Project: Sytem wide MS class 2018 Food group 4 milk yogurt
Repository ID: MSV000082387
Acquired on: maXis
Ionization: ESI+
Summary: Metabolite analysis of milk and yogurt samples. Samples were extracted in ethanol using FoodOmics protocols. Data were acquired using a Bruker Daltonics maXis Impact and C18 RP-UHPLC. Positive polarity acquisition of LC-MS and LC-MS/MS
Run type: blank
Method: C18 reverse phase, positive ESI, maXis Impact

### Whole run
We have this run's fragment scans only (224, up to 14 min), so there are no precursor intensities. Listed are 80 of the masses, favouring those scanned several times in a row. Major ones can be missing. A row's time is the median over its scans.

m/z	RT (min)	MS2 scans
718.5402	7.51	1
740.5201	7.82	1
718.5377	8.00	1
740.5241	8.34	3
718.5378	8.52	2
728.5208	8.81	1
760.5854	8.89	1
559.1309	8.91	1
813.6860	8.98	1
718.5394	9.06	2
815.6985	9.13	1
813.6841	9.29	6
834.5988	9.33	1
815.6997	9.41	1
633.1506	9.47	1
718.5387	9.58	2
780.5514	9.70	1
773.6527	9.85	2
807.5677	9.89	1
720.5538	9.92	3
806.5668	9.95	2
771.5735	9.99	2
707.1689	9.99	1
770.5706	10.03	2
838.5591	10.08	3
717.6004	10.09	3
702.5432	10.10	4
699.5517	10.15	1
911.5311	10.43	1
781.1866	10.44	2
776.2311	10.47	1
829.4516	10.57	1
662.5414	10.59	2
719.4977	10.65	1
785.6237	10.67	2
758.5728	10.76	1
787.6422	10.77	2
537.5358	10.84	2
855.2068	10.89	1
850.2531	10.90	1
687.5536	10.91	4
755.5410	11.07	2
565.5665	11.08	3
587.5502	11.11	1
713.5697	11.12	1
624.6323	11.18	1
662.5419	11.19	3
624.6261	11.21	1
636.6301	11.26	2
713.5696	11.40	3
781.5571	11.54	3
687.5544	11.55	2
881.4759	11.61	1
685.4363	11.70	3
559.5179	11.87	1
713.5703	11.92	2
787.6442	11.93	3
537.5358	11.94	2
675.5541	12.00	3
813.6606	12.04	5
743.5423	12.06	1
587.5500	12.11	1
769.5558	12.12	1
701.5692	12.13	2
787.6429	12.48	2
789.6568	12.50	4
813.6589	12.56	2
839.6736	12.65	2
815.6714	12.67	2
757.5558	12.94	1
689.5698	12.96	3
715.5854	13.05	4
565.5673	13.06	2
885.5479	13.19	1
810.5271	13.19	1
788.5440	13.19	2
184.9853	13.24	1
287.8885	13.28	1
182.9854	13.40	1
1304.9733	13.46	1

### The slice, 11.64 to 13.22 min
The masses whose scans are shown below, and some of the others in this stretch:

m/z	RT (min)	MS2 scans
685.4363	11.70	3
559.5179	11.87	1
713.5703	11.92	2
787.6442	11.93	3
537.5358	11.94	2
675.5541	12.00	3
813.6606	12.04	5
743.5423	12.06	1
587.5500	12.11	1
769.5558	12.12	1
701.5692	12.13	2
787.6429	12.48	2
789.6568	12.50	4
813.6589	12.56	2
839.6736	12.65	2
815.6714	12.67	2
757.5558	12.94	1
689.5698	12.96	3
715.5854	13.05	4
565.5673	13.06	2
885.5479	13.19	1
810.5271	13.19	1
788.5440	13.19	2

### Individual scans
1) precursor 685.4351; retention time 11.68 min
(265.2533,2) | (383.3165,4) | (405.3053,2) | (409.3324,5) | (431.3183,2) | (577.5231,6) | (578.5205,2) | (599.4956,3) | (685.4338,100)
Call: Tentative composition C42H63NaO4P+. This ion alone may not settle the call.

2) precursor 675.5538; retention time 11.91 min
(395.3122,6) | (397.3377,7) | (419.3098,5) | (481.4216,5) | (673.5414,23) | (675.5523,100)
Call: Composition C40H76NaO6+; not identified further. This scan alone may not settle the call.

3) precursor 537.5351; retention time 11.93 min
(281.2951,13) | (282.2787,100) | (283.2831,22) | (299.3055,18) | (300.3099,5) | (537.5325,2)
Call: Tentatively N-[2-(hexadecanoylamino)ethyl]hexadecanamide, CCCCCCCCCCCCCCCC(=O)NCCNC(=O)CCCCCCCCCCCCCCC or a related isomer (C34H68N2O2, [M+H]+). (p = 0.68). Class: Fatty Acyls.
Assigned peaks:
m/z 537.5325 C34H69N2O2+ (precursor)
m/z 299.3055 C18H39N2O+
m/z 282.2787 C18H36NO+
m/z 281.2951 C18H37N2+

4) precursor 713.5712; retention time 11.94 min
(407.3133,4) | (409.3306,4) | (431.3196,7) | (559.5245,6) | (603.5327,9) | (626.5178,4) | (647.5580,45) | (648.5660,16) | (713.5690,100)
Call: Tentative composition C43H78NaO6+.
Assigned peaks:
m/z 713.5690 C43H78NaO6+ (precursor)
m/z 559.5245 C41H67+
m/z 407.3133 C23H44NaO4+

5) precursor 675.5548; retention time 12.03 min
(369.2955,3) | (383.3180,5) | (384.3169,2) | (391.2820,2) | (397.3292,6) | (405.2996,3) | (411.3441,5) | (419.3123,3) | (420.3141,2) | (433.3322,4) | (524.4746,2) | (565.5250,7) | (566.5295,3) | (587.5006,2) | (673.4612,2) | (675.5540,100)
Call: Composition C40H76NaO6+; not identified further. This scan alone may not settle the call.

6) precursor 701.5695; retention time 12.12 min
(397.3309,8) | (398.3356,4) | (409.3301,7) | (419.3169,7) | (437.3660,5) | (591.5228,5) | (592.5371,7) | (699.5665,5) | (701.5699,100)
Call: Tentative composition C42H78NaO6+.

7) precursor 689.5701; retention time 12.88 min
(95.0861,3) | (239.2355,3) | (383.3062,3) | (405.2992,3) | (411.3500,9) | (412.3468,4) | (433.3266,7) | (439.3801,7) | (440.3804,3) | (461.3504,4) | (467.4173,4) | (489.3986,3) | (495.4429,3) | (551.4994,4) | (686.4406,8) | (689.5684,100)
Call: Composition C41H78NaO6+; not identified further. This scan alone may not settle the call.

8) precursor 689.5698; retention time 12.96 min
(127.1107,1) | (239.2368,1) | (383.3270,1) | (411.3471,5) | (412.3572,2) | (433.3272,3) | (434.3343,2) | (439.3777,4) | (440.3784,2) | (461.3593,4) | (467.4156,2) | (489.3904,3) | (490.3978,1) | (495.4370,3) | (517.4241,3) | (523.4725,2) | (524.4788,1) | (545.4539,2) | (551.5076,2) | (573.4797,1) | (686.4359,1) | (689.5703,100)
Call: Tentative composition C41H78NaO6+.
Assigned peaks:
m/z 689.5703 C41H78NaO6+ (precursor)
m/z 545.4539 C33H62NaO4+ (loss of C8H16O2)
m/z 523.4725 C33H63O4+ (loss of C8H15NaO2)
m/z 517.4241 C31H58NaO4+ (loss of C10H20O2)
m/z 495.4370 C29H60NaO4+ (loss of C12H18O2)
m/z 489.3904 C29H54NaO4+
m/z 461.3593 C27H50NaO4+
m/z 433.3272 C25H46NaO4+
m/z 411.3471 C25H47O4+
m/z 383.3270 C25H44NaO+
m/z 239.2368 C16H31O+

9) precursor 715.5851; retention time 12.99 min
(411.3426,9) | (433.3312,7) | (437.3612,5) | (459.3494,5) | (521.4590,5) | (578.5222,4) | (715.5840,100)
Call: Composition C43H80NaO6+; not identified further. (p = 1.00). Class: Glycerolipids.
Assigned peaks:
m/z 715.5840 C43H80NaO6+ (precursor)
m/z 521.4590 C33H61O4+ (loss of C10H19NaO2)
m/z 433.3312 C27H45O4+

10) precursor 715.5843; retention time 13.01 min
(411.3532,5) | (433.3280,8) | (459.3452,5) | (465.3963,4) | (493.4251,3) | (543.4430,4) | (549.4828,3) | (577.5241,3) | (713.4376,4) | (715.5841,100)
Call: Tentative composition C43H80NaO6+.

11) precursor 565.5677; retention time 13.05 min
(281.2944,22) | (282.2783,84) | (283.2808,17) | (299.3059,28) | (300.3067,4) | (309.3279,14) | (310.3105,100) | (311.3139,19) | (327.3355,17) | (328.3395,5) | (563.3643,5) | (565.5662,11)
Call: [M+H]+ of C36H72N2O2; probably N-[2-(hexadecanoylamino)ethyl]octadecanamide, CCCCCCCCCCCCCCCCCC(=O)NCCNC(=O)CCCCCCCCCCCCCCC or a near isomer. (p = 0.73). Class: Fatty Acyls.
Assigned peaks:
m/z 565.5662 C36H73N2O2+ (precursor)
m/z 327.3355 C20H43N2O+
m/z 310.3105 C20H40NO+
m/z 309.3279 C20H41N2+
m/z 299.3059 C18H39N2O+
m/z 282.2783 C18H36NO+
m/z 281.2944 C18H37N2+

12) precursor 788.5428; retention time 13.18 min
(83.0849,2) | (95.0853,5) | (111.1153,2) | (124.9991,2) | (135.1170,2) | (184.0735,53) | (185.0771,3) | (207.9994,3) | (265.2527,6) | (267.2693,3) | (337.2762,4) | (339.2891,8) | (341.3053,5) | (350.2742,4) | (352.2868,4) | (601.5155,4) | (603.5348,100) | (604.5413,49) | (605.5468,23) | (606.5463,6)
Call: [M+H]+ of PS 36:2, C42H78NO10P (rule-based lipid annotation). Sum composition; the individual chains are not resolved.
Assigned peaks:
m/z 604.5413 C35H75NO4P+ (loss of C7H4O6)
m/z 603.5348 C39H71O4+ (loss of C3H8NO6P)
m/z 341.3053 C21H41O3+
m/z 339.2891 C21H39O3+
m/z 265.2527 C18H33O+
m/z 95.0853 C7H11+

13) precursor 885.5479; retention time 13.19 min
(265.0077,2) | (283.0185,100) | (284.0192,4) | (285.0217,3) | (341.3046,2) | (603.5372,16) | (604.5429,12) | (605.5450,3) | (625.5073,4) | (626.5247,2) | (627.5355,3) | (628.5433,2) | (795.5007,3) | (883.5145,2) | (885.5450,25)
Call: Likely formula C45H83O13P ([M+Na]+, ion C45H83NaO13P+). (p = 0.95). Class: Glycerophospholipids.
Assigned peaks:
m/z 885.5450 C45H83NaO13P+ (precursor)
m/z 603.5372 C39H71O4+
m/z 283.0185 C6H13NaO9P+

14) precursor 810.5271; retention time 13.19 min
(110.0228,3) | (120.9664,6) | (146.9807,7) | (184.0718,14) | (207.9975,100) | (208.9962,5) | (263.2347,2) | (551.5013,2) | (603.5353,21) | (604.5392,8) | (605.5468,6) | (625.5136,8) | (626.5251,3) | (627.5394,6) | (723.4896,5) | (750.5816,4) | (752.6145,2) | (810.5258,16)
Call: Appears at about the same time as scan 12, and together they fit one molecule, C42H78NO10P, as [M+H]+ there and [M+Na]+ here. So this ion is probably C42H78NNaO10P+.
Assigned peaks:
m/z 810.5258 C42H78NNaO10P+ (precursor)
m/z 605.5468 C37H74NaO4+
m/z 207.9975 C3H8NNaO6P+

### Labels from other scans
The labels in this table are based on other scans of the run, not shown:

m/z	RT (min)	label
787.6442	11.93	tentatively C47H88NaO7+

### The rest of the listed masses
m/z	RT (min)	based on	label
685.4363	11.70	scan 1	tentatively C42H63NaO4P+
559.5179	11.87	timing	probably [M+Na]+ of the molecule that gives 537.5358 (tentatively N-[2-(hexadecanoylamino)ethyl]hexadecanamide or an isomer), usually a lab contaminant
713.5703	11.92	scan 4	tentatively C43H78NaO6+
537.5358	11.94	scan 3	tentatively N-[2-(hexadecanoylamino)ethyl]hexadecanamide or an isomer, C34H68N2O2 [M+H]+, usually a lab contaminant
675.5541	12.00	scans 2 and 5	probably C40H76NaO6+
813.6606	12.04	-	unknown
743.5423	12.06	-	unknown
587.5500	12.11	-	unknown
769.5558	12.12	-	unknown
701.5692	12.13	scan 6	tentatively C42H78NaO6+
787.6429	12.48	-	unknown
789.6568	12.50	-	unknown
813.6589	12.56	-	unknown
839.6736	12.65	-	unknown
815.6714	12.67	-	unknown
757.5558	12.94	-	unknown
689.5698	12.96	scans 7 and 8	probably C41H78NaO6+
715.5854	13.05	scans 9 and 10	C43H80NaO6+
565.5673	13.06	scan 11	likely N-[2-(hexadecanoylamino)ethyl]octadecanamide or an isomer, C36H72N2O2 [M+H]+, usually a lab contaminant
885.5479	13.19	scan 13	probably C45H83O13P [M+Na]+
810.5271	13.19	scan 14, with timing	probably [M+Na]+ of the molecule that gives 788.5440 (PS 36:2)
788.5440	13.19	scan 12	PS 36:2, C42H78NO10P [M+H]+

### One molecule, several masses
- At 11.94 min, 2 masses probably come from one molecule, tentatively N-[2-(hexadecanoylamino)ethyl]hexadecanamide or an isomer (C34H68N2O2), usually a lab contaminant: 537.5358 [M+H]+ and 559.5179 [M+Na]+.
- At 13.19 min, 2 masses probably come from one molecule, PS 36:2 (C42H78NO10P): 788.5440 [M+H]+ and 810.5271 [M+Na]+.